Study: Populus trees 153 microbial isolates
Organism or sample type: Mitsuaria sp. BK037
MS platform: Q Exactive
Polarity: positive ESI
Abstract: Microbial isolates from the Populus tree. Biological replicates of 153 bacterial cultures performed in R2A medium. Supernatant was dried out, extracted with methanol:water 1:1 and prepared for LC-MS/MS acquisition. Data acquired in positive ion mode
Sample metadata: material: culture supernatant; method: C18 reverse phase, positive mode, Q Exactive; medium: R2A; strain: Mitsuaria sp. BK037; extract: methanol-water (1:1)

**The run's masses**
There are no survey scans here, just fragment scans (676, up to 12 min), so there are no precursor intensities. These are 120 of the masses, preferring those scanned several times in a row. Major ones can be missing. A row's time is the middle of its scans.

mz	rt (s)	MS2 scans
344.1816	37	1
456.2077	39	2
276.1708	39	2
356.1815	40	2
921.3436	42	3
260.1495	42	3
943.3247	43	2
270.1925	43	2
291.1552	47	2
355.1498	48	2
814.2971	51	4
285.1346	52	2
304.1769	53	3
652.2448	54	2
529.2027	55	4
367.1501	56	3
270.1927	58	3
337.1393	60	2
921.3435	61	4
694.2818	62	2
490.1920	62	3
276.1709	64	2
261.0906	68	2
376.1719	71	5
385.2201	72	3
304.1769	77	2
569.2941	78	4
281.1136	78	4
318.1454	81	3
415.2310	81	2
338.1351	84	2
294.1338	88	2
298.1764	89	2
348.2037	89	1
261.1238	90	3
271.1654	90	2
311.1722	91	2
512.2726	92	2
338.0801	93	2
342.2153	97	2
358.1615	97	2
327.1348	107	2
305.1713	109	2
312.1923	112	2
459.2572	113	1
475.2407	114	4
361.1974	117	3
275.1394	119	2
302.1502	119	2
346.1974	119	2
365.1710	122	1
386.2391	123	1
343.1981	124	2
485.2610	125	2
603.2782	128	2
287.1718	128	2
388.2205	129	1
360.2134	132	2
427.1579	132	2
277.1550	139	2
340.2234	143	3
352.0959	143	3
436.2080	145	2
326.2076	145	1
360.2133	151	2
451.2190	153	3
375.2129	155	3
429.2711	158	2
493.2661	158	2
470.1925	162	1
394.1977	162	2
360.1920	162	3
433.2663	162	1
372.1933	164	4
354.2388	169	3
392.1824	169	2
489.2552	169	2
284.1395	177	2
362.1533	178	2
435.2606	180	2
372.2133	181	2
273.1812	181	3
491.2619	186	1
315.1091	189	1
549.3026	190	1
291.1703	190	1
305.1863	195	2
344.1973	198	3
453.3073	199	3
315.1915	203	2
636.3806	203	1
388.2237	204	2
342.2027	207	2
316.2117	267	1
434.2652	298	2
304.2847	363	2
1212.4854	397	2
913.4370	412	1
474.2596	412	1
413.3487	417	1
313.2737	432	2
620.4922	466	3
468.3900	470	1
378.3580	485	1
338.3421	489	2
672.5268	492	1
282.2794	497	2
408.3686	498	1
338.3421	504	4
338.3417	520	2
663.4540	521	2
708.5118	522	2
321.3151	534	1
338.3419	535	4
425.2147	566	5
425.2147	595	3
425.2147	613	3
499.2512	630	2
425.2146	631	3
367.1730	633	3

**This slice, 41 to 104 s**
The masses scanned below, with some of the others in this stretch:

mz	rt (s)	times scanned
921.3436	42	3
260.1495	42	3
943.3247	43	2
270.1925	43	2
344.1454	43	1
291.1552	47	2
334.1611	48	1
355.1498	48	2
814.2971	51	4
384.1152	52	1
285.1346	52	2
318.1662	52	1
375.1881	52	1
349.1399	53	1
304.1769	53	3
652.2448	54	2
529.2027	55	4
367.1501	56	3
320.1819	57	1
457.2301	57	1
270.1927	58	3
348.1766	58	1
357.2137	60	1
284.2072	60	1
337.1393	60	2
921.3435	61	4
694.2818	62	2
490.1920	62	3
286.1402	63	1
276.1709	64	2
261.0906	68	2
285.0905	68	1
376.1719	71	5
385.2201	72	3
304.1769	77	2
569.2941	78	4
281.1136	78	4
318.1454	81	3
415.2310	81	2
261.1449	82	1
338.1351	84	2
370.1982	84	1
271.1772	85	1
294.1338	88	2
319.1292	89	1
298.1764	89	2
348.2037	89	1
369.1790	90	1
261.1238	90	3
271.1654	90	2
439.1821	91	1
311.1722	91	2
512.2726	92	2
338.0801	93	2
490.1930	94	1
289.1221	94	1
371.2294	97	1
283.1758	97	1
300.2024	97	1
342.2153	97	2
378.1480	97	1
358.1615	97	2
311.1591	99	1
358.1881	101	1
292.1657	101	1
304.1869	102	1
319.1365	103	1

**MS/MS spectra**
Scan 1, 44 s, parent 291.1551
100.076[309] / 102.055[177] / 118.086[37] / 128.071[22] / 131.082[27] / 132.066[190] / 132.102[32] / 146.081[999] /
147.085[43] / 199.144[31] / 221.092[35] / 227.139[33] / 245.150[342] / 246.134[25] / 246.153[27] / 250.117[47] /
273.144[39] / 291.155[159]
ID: Ion formula C12H23N2O6+; adduct and structure open.
Peak assignments:
  291.155: precursor
  245.150: C11H21N2O4+ (loss of CH2O2)
  146.081: C6H12NO3+
  132.066: C5H10NO3+
  102.055: C4H8NO2+
  100.076: C5H10NO+

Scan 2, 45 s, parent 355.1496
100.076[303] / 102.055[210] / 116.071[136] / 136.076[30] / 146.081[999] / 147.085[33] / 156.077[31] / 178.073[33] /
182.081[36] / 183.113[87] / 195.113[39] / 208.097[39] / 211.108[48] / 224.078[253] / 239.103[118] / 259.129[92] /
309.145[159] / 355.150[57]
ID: Likely formula C16H22N2O7 ([M+H]+, ion C16H23N2O7+).
Peak assignments:
  355.150: precursor
  309.145: C15H21N2O5+ (loss of CH2O2)
  259.129: C11H19N2O5+ (loss of C5H4O2)
  239.103: C11H15N2O4+
  211.108: C10H15N2O3+
  183.113: C9H15N2O2+
  146.081: C6H12NO3+
  116.071: C5H10NO2+
  102.055: C4H8NO2+
  100.076: C5H10NO+

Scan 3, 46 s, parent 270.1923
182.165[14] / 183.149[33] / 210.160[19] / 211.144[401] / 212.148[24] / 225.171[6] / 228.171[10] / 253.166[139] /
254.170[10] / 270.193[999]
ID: Likely formula C12H23N5O2 ([M+H]+, ion C12H24N5O2+).
Candidates for C12H23N5O2 [M+H]+, with the chance of each:
  cyclo(L-Leu-Arg), CC(C)CC1NC(=O)C(CCCNC(=N)N)NC1=O (0.43)
  CCC(C)C1NC(=O)C(CCCNC(=N)N)NC1=O (in silico) (0.04)
  none of these (0.53)
Peak assignments:
  270.193: precursor
  253.166: C12H21N4O2+ (loss of NH3)
  211.144: C11H19N2O2+ (loss of CH5N3)
  210.160: C11H20N3O+ (loss of CH4N2O)
  183.149: C10H19N2O+ (loss of C2H5N3O)

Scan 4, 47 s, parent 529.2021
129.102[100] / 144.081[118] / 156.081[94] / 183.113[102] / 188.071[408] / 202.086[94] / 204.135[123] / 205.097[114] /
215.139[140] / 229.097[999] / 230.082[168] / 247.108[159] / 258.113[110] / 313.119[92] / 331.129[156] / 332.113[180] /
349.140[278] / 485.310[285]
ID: Likely formula C23H32N2O12 ([M+H]+, ion C23H33N2O12+).
Peak assignments:
  349.140: C17H21N2O6+
  332.113: C17H18NO6+
  331.129: C17H19N2O5+
  258.113: C15H16NO3+
  247.108: C13H15N2O3+
  230.082: C13H12NO3+
  229.097: C13H13N2O2+
  215.139: C10H19N2O3+
  205.097: C11H13N2O2+
  202.086: C12H12NO2+
  188.071: C11H10NO2+
  183.113: C9H15N2O2+
  156.081: C11H10N+
  144.081: C10H10N+
  129.102: C6H13N2O+

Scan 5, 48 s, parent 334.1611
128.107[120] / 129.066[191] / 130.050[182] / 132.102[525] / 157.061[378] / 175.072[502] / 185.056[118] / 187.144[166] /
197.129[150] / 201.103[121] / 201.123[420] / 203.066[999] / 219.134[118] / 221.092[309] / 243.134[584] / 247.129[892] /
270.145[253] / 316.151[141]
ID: Likely formula C13H23N3O7 ([M+H]+, ion C13H24N3O7+).
Peak assignments:
  316.151: C13H22N3O6+ (loss of H2O)
  270.145: C12H20N3O4+ (loss of CH2O2 + H2O)
  247.129: C10H19N2O5+ (loss of C3H5NO2)
  243.134: C11H19N2O4+ (loss of C2H5NO3)
  221.092: C11H13N2O3+
  219.134: C9H19N2O4+
  203.066: C7H11N2O5+
  201.123: C9H17N2O3+
  201.103: C12H13N2O+
  197.129: C10H17N2O2+
  187.144: C9H19N2O2+
  185.056: C7H9N2O4+
  175.072: C6H11N2O4+
  157.061: C6H9N2O3+
  132.102: C6H14NO2+
  130.050: C5H8NO3+
  129.066: C5H9N2O2+
  128.107: C7H14NO+

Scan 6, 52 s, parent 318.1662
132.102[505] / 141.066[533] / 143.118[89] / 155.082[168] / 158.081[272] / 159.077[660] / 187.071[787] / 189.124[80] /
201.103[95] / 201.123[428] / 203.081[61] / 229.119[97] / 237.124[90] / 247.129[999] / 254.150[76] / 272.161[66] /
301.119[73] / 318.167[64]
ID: Likely formula C13H23N3O6 ([M+H]+, ion C13H24N3O6+).
Peak assignments:
  318.167: precursor
  272.161: C12H22N3O4+ (loss of CH2O2)
  254.150: C12H20N3O3+ (loss of CH2O2 + H2O)
  247.129: C10H19N2O5+ (loss of C3H5NO)
  237.124: C12H17N2O3+
  229.119: C10H17N2O4+ (loss of C3H7NO2)
  203.081: C11H11N2O2+
  201.123: C9H17N2O3+
  201.103: C12H13N2O+
  189.124: C8H17N2O3+
  187.071: C7H11N2O4+
  159.077: C6H11N2O3+
  158.081: C7H12NO3+
  155.082: C7H11N2O2+
  143.118: C7H15N2O+
  141.066: C6H9N2O2+
  132.102: C6H14NO2+

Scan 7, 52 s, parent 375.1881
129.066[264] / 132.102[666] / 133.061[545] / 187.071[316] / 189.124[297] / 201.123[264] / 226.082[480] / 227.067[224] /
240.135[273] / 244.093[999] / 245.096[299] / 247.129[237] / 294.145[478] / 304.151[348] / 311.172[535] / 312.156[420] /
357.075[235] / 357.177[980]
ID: Likely formula C15H26N4O7 ([M+H]+, ion C15H27N4O7+).
Peak assignments:
  357.177: C15H25N4O6+ (loss of H2O)
  312.156: C14H22N3O5+ (loss of CH5NO2)
  311.172: C14H23N4O4+ (loss of CH2O2 + H2O)
  304.151: C12H22N3O6+ (loss of C3H5NO)
  294.145: C14H20N3O4+
  247.129: C10H19N2O5+
  244.093: C9H14N3O5+
  240.135: C11H18N3O3+
  227.067: C9H11N2O5+
  226.082: C9H12N3O4+
  201.123: C9H17N2O3+
  189.124: C8H17N2O3+
  187.071: C7H11N2O4+
  133.061: C4H9N2O3+
  132.102: C6H14NO2+
  129.066: C5H9N2O2+

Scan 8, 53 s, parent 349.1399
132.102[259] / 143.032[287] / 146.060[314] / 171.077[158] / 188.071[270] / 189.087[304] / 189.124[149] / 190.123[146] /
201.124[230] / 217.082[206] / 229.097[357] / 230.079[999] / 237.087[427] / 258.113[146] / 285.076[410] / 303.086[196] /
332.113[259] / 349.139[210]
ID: Ion formula C17H21N2O6+; adduct and structure open.
Peak assignments:
  349.139: precursor
  332.113: C17H18NO6+ (loss of NH3)
  303.086: C16H15O6+ (loss of CH6N2)
  285.076: C16H13O5+
  258.113: C15H16NO3+ (loss of C2H5NO3)
  237.087: C11H13N2O4+
  230.079: C10H14O6+•
  229.097: C13H13N2O2+
  217.082: C8H13N2O5+
  201.124: C9H17N2O3+
  190.123: C12H16NO+
  189.087: C7H13N2O4+
  188.071: C11H10NO2+
  171.077: C7H11N2O3+
  146.060: C9H8NO+
  132.102: C6H14NO2+

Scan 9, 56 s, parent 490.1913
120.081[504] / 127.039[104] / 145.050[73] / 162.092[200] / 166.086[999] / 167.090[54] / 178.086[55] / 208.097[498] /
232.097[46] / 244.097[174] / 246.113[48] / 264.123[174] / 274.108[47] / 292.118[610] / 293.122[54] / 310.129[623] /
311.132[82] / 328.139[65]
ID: Likely formula C21H31NO12 ([M+H]+, ion C21H32NO12+).
Candidates for C21H31NO12 [M+H]+, with the chance of each:
  O=C(O)C(Cc1ccccc1)NCC1(O)OCC(O)C(OC2OC(CO)C(O)C(O)C2O)C1O (0.09)
  O=C(O)C(Cc1ccccc1)NC1OC(CO)C(OC2OC(CO)C(O)C(O)C2O)C(O)C1O (0.03)
  none of these (0.88)
Peak assignments:
  328.139: C15H22NO7+
  310.129: C15H20NO6+
  292.118: C15H18NO5+
  264.123: C14H18NO4+
  246.113: C14H16NO3+
  244.097: C14H14NO3+
  232.097: C13H14NO3+
  208.097: C11H14NO3+
  178.086: C10H12NO2+
  166.086: C9H12NO2+
  162.092: C10H12NO+
  145.050: C6H9O4+
  127.039: C6H7O3+
  120.081: C8H10N+

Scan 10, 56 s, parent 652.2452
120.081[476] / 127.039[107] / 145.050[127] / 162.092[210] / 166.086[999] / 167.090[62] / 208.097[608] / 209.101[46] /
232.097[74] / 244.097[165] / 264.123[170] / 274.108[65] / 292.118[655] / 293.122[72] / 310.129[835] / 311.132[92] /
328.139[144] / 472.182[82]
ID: Likely formula C27H41NO17 ([M+H]+, ion C27H42NO17+).
Peak assignments:
  472.182: C21H30NO11+
  328.139: C15H22NO7+
  310.129: C15H20NO6+
  292.118: C15H18NO5+
  274.108: C15H16NO4+
  264.123: C14H18NO4+
  244.097: C14H14NO3+
  232.097: C13H14NO3+
  208.097: C11H14NO3+
  166.086: C9H12NO2+
  162.092: C10H12NO+
  145.050: C6H9O4+
  127.039: C6H7O3+
  120.081: C8H10N+

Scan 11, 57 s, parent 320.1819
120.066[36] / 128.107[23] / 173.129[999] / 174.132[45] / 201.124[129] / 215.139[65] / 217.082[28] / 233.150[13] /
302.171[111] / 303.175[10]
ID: Likely formula C13H25N3O6 ([M+H]+, ion C13H26N3O6+).
Candidates for C13H25N3O6 [M+H]+, with the chance of each:
  Ser-Leu-Thr, CC(C)CC(NC(=O)C(N)CO)C(=O)NC(C(=O)O)C(C)O (0.06)
  Ser-Ile-Thr, CCC(C)C(NC(=O)C(N)CO)C(=O)NC(C(=O)O)C(C)O (0.04)
  none of these (0.90)
Peak assignments:
  302.171: C13H24N3O5+ (loss of H2O)
  215.139: C10H19N2O3+
  201.124: C9H17N2O3+
  173.129: C8H17N2O2+

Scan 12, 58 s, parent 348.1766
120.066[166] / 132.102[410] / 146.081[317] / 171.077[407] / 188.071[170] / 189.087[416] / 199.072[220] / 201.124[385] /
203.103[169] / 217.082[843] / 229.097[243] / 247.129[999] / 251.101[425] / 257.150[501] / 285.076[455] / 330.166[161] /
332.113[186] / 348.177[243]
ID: Likely formula C14H25N3O7 ([M+H]+, ion C14H26N3O7+).
Candidates for C14H25N3O7 [M+H]+, with the chance of each:
  Thr-Asp-Leu, CC(C)CC(NC(=O)C(CC(=O)O)NC(=O)C(N)C(C)O)C(=O)O (0.07)
  Thr-Asp-Ile, CCC(C)C(NC(=O)C(CC(=O)O)NC(=O)C(N)C(C)O)C(=O)O (0.06)
  none of these (0.87)
Peak assignments:
  348.177: precursor
  330.166: C14H24N3O6+ (loss of H2O)
  257.150: C12H21N2O4+ (loss of C2H5NO3)
  247.129: C10H19N2O5+
  229.097: C13H13N2O2+
  217.082: C8H13N2O5+
  203.103: C8H15N2O4+
  201.124: C9H17N2O3+
  199.072: C8H11N2O4+
  189.087: C7H13N2O4+
  188.071: C11H10NO2+
  171.077: C7H11N2O3+
  146.081: C6H12NO3+
  132.102: C6H14NO2+
  120.066: C4H10NO3+

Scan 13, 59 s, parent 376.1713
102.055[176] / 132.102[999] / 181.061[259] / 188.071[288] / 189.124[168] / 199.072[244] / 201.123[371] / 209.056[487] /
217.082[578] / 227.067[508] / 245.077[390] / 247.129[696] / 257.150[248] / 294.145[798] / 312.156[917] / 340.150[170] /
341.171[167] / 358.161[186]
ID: Likely formula C15H25N3O8 ([M+H]+, ion C15H26N3O8+).
Peak assignments:
  358.161: C15H24N3O7+ (loss of H2O)
  340.150: C15H22N3O6+ (loss of 2 H2O)
  312.156: C14H22N3O5+ (loss of CH2O2 + H2O)
  294.145: C14H20N3O4+
  257.150: C12H21N2O4+
  247.129: C10H19N2O5+
  245.077: C9H13N2O6+
  227.067: C9H11N2O5+
  217.082: C8H13N2O5+
  201.123: C9H17N2O3+
  199.072: C8H11N2O4+
  189.124: C8H17N2O3+
  188.071: C11H10NO2+
  181.061: C8H9N2O3+
  132.102: C6H14NO2+
  102.055: C4H8NO2+

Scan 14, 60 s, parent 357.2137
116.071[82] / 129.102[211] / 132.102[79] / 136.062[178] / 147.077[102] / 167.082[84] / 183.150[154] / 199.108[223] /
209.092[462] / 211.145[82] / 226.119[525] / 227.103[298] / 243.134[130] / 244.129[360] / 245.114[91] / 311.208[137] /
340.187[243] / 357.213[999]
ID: Likely formula C16H28N4O5 ([M+H]+, ion C16H29N4O5+).
Peak assignments:
  357.213: precursor
  340.187: C16H26N3O5+ (loss of NH3)
  311.208: C15H27N4O3+ (loss of CH2O2)
  245.114: C10H17N2O5+
  244.129: C10H18N3O4+
  243.134: C11H19N2O4+
  227.103: C10H15N2O4+
  226.119: C10H16N3O3+
  211.145: C11H19N2O2+
  209.092: C10H13N2O3+
  199.108: C9H15N2O3+
  183.150: C10H19N2O+
  167.082: C8H11N2O2+
  147.077: C5H11N2O3+
  132.102: C6H14NO2+
  129.102: C6H13N2O+
  116.071: C5H10NO2+

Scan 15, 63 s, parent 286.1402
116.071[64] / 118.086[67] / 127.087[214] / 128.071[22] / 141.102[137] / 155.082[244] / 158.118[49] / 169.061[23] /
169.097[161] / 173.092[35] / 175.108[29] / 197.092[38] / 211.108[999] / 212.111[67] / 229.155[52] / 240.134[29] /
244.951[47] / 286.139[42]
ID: Likely formula C12H19N3O5 ([M+H]+, ion C12H20N3O5+).
Peak assignments:
  286.139: precursor
  211.108: C10H15N2O3+ (loss of C2H5NO2)
  169.097: C8H13N2O2+
  158.118: C8H16NO2+
  155.082: C7H11N2O2+
  141.102: C7H13N2O+
  127.087: C6H11N2O+
  118.086: C5H12NO2+
  116.071: C5H10NO2+

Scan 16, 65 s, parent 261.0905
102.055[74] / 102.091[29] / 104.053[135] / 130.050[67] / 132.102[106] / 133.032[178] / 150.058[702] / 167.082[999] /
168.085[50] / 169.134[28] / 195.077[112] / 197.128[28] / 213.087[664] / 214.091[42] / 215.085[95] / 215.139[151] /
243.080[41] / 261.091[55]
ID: Formula C10H16N2O4S, ion [M+H]+. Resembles PyroGlu-Met (C(CC(NC(=O)C1CCC(=O)N1)C(=O)O)SC) but not peak for peak; possibly an isomer. Belongs to Organic acids and derivatives / Carboxylic acids and derivatives.
Peak assignments:
  261.091: precursor
  243.080: C10H15N2O3S+ (loss of H2O)
  215.085: C9H15N2O2S+ (loss of CH2O2)
  213.087: C9H13N2O4+ (loss of CH4S)
  195.077: C9H11N2O3+
  169.134: C9H17N2O+ (loss of CO3S)
  167.082: C8H11N2O2+ (loss of C2H6O2S)
  150.058: C5H12NO2S+
  133.032: C5H9O2S+
  132.102: C6H14NO2+
  130.050: C5H8NO3+
  104.053: C4H10NS+
  102.055: C4H8NO2+

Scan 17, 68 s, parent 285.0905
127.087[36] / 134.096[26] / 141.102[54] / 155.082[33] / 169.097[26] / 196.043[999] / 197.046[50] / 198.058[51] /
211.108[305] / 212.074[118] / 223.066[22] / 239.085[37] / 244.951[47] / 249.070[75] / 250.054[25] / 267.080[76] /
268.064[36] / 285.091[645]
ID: Likely formula C12H16N2O4S ([M+H]+, ion C12H17N2O4S+).
Peak assignments:
  285.091: precursor
  267.080: C12H15N2O3S+ (loss of H2O)
  249.070: C12H13N2O2S+ (loss of 2 H2O)
  212.074: C10H14NO2S+ (loss of C2H3NO2)
  211.108: C10H15N2O3+ (loss of C2H2OS)
  198.058: C9H12NO2S+ (loss of C3H5NO2)
  196.043: C9H10NO2S+ (loss of C3H7NO2)
  141.102: C7H13N2O+

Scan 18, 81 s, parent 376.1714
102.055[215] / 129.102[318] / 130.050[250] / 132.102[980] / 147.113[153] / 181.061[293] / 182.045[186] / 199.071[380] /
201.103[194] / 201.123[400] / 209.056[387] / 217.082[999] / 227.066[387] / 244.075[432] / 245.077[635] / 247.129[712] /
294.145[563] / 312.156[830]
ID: Likely formula C15H25N3O8 ([M+H]+, ion C15H26N3O8+).
Peak assignments:
  312.156: C14H22N3O5+ (loss of CH2O2 + H2O)
  294.145: C14H20N3O4+
  247.129: C10H19N2O5+
  245.077: C9H13N2O6+
  227.066: C9H11N2O5+
  217.082: C8H13N2O5+
  201.123: C9H17N2O3+
  201.103: C12H13N2O+
  199.071: C8H11N2O4+
  182.045: C8H8NO4+
  181.061: C8H9N2O3+
  147.113: C6H15N2O2+
  132.102: C6H14NO2+
  130.050: C5H8NO3+
  129.102: C6H13N2O+
  102.055: C4H8NO2+

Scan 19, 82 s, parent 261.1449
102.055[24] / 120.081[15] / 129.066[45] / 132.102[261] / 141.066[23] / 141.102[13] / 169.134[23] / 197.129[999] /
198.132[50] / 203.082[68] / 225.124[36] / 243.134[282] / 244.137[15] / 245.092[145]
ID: Likely formula C11H20N2O5 ([M+H]+, ion C11H21N2O5+).
Candidates for C11H20N2O5 [M+H]+, with the chance of each:
  Glu-Leu, CC(C)CC(NC(=O)C(N)CCC(=O)O)C(=O)O (0.34)
  glutamylisoleucine, CCC(C)C(NC(=O)C(N)CCC(=O)O)C(=O)O (0.05)
  none of these (0.61)
Peak assignments:
  243.134: C11H19N2O4+ (loss of H2O)
  197.129: C10H17N2O2+ (loss of CH2O2 + H2O)
  132.102: C6H14NO2+
  129.066: C5H9N2O2+

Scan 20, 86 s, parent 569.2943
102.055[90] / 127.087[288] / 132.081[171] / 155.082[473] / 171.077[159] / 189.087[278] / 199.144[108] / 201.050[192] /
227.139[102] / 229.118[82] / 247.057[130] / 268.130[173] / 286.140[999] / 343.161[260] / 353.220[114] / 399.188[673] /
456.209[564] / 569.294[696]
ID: Likely formula C25H40N6O9 ([M+H]+, ion C25H41N6O9+).
Peak assignments:
  569.294: precursor
  456.209: C19H30N5O8+
  399.188: C17H27N4O7+
  343.161: C14H23N4O6+
  286.140: C12H20N3O5+
  268.130: C12H18N3O4+
  229.118: C10H17N2O4+
  227.139: C11H19N2O3+
  201.050: C7H9N2O5+
  199.144: C10H19N2O2+
  189.087: C7H13N2O4+
  171.077: C7H11N2O3+
  155.082: C7H11N2O2+
  132.081: C9H10N+
  127.087: C6H11N2O+
  102.055: C4H8NO2+

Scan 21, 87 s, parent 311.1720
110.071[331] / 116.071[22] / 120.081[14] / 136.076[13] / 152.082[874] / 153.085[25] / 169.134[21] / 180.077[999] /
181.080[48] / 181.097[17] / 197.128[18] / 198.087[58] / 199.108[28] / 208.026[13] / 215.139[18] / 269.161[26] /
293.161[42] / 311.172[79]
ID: Likely formula C14H22N4O4 ([M+H]+, ion C14H23N4O4+).
Candidates for C14H22N4O4 [M+H]+, with the chance of each:
  CC(=O)NC(Cc1cnc[nH]1)C(=O)NC(CC(C)C)C(=O)O (in silico) (0.06)
  CCC(C)C(NC(=O)C(Cc1cnc[nH]1)NC(C)=O)C(=O)O (in silico) (0.05)
  none of these (0.89)
Peak assignments:
  311.172: precursor
  293.161: C14H21N4O3+ (loss of H2O)
  198.087: C8H12N3O3+
  180.077: C8H10N3O2+
  152.082: C7H10N3O+
  110.071: C5H8N3+

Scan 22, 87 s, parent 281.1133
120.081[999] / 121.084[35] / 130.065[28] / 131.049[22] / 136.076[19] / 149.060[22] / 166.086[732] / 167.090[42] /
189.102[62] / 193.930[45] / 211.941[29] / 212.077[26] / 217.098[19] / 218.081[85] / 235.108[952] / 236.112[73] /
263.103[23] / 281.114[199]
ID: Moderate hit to Asp-Phe, NC(CC(=O)O)C(O)=NC(Cc1ccccc1)C(=O)O; C13H16N2O5 as [M+H]+. The formula is firmer than the structure.
Peak assignments:
  281.114: precursor
  235.108: C12H15N2O3+ (loss of CH2O2)
  217.098: C12H13N2O2+ (loss of CH2O2 + H2O)
  166.086: C9H12NO2+
  149.060: C9H9O2+
  131.049: C9H7O+
  130.065: C9H8N+
  120.081: C8H10N+

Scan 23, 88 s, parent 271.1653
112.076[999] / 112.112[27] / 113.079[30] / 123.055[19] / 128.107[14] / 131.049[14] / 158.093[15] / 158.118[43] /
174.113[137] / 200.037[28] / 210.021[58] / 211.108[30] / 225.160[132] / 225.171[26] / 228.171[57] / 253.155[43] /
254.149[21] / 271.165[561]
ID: Likely formula C13H22N2O4 ([M+H]+, ion C13H23N2O4+). Likely class: Carboxylic acids and derivatives.
Peak assignments:
  271.165: precursor
  253.155: C13H21N2O3+ (loss of H2O)
  225.160: C12H21N2O2+ (loss of CH2O2)
  174.113: C8H16NO3+ (loss of C5H7NO)
  158.118: C8H16NO2+
  112.076: C6H10NO+

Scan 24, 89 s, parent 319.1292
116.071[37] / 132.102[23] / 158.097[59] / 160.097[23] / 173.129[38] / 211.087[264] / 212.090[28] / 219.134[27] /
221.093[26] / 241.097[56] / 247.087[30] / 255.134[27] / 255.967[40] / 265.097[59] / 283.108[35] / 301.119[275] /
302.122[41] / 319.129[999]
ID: Ion formula probably C16H19N2O5+.
Peak assignments:
  319.129: precursor
  301.119: C16H17N2O4+ (loss of H2O)
  283.108: C16H15N2O3+ (loss of 2 H2O)
  265.097: C16H13N2O2+ (loss of 3 H2O)
  247.087: C16H11N2O+
  241.097: C14H13N2O2+ (loss of C2H6O3)
  221.093: C11H13N2O3+ (loss of C5H6O2)
  211.087: C13H11N2O+
  160.097: C7H14NO3+
  158.097: C11H12N+
  132.102: C6H14NO2+
  116.071: C5H10NO2+

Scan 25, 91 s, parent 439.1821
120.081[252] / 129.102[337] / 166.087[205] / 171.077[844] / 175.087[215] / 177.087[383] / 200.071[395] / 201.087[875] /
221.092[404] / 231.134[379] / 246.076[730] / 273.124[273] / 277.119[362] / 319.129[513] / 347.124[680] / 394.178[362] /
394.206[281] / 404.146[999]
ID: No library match. Tentative formulas, best first: C19H27N4O8+, score 0.45. Precursor loses H2O + NH3 to 404.146. Small ions: 171.077 C7H11N2O3+, 166.087 C9H12NO2+, 129.102 C6H13N2O+, 120.081 C8H10N+.

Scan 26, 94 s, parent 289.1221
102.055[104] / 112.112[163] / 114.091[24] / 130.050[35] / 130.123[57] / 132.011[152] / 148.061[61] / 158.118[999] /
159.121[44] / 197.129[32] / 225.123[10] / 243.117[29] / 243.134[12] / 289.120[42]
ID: Formula only (level 4): C12H20N2O4S, [M+H]+.
Peak assignments:
  289.120: precursor
  158.118: C8H16NO2+
  148.061: C5H10NO4+
  132.011: C4H6NO2S+
  130.123: C7H16NO+
  112.112: C7H14N+
  102.055: C4H8NO2+

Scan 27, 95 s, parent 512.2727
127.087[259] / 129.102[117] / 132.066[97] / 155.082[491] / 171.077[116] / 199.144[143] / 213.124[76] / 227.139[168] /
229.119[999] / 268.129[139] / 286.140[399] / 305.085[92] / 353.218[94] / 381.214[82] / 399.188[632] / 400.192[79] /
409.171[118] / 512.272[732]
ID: Likely formula C23H37N5O8 ([M+H]+, ion C23H38N5O8+).
Peak assignments:
  512.272: precursor
  409.171: C18H25N4O7+
  399.188: C17H27N4O7+
  381.214: C18H29N4O5+
  286.140: C12H20N3O5+
  268.129: C12H18N3O4+
  229.119: C10H17N2O4+
  227.139: C11H19N2O3+
  213.124: C10H17N2O3+
  199.144: C10H19N2O2+
  171.077: C7H11N2O3+
  155.082: C7H11N2O2+
  132.066: C5H10NO3+
  129.102: C6H13N2O+
  127.087: C6H11N2O+

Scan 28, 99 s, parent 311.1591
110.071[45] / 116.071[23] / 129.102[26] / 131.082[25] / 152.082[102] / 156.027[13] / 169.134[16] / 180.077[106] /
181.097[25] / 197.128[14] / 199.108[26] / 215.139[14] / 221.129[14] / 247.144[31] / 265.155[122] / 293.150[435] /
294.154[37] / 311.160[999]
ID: Ion formula probably C15H23N2O5+.
Peak assignments:
  311.160: precursor
  293.150: C15H21N2O4+ (loss of H2O)
  265.155: C14H21N2O3+ (loss of CH2O2)
  247.144: C14H19N2O2+ (loss of CH2O2 + H2O)
  199.108: C9H15N2O3+
  181.097: C9H13N2O2+
  131.082: C5H11N2O2+
  129.102: C6H13N2O+
  116.071: C5H10NO2+

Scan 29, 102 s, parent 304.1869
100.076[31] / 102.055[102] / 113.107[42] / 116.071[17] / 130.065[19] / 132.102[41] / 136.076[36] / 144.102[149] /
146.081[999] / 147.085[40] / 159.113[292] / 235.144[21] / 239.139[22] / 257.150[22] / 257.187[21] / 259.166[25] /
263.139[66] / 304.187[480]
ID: Ion formula probably C13H26N3O5+.
Peak assignments:
  304.187: precursor
  159.113: C7H15N2O2+
  146.081: C6H12NO3+
  144.102: C7H14NO2+
  132.102: C6H14NO2+
  113.107: C6H13N2+
  102.055: C4H8NO2+

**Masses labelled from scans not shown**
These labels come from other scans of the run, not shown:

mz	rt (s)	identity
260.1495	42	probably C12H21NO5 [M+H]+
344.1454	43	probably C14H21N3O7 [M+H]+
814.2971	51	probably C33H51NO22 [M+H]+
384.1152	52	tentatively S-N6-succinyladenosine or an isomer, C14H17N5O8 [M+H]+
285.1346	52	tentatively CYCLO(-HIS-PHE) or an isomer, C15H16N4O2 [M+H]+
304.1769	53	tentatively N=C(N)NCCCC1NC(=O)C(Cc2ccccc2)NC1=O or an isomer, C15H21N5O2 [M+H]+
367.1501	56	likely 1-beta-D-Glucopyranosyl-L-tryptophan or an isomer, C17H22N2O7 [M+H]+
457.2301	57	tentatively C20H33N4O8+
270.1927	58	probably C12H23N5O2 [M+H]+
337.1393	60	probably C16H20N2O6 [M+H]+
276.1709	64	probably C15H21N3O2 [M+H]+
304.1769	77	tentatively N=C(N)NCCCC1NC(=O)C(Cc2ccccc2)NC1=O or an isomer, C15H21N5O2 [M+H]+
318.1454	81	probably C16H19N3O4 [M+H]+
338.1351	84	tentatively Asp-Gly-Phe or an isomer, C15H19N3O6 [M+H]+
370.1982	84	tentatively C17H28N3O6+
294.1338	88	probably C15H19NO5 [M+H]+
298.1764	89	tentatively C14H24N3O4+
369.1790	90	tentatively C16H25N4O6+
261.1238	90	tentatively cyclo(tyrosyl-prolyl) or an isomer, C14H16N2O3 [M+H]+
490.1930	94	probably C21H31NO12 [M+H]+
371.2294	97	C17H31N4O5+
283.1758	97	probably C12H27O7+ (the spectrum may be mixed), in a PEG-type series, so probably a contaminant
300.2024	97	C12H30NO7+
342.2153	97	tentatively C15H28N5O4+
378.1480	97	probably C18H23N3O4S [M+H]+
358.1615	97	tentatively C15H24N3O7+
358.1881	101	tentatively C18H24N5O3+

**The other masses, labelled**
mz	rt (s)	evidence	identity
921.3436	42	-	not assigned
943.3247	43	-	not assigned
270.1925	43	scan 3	probably C12H23N5O2 [M+H]+
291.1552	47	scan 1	C12H23N2O6+
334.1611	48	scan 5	probably C13H23N3O7 [M+H]+
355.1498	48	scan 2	probably C16H22N2O7 [M+H]+
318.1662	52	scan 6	probably C13H23N3O6 [M+H]+
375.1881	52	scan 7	probably C15H26N4O7 [M+H]+
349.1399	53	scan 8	C17H21N2O6+
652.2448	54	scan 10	probably C27H41NO17 [M+H]+
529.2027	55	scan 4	probably C23H32N2O12 [M+H]+
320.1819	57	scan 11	probably C13H25N3O6 [M+H]+
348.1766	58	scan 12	probably C14H25N3O7 [M+H]+
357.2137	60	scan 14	probably C16H28N4O5 [M+H]+
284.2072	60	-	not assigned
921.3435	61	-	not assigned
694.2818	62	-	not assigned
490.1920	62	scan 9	probably C21H31NO12 [M+H]+
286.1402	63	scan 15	probably C12H19N3O5 [M+H]+
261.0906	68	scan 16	tentatively PyroGlu-Met or an isomer, C10H16N2O4S [M+H]+
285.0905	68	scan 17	probably C12H16N2O4S [M+H]+
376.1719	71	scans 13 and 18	probably C15H25N3O8 [M+H]+
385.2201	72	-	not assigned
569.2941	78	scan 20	probably C25H40N6O9 [M+H]+
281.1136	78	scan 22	tentatively Asp-Phe or an isomer, C13H16N2O5 [M+H]+
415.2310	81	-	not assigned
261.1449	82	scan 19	probably C11H20N2O5 [M+H]+
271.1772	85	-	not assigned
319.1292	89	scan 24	tentatively C16H19N2O5+
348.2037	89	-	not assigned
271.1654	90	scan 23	probably C13H22N2O4 [M+H]+
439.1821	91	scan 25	not assigned
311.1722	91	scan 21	probably C14H22N4O4 [M+H]+
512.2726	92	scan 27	probably C23H37N5O8 [M+H]+
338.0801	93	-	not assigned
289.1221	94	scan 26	probably C12H20N2O4S [M+H]+
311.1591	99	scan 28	tentatively C15H23N2O5+
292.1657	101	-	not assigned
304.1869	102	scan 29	tentatively C13H26N3O5+
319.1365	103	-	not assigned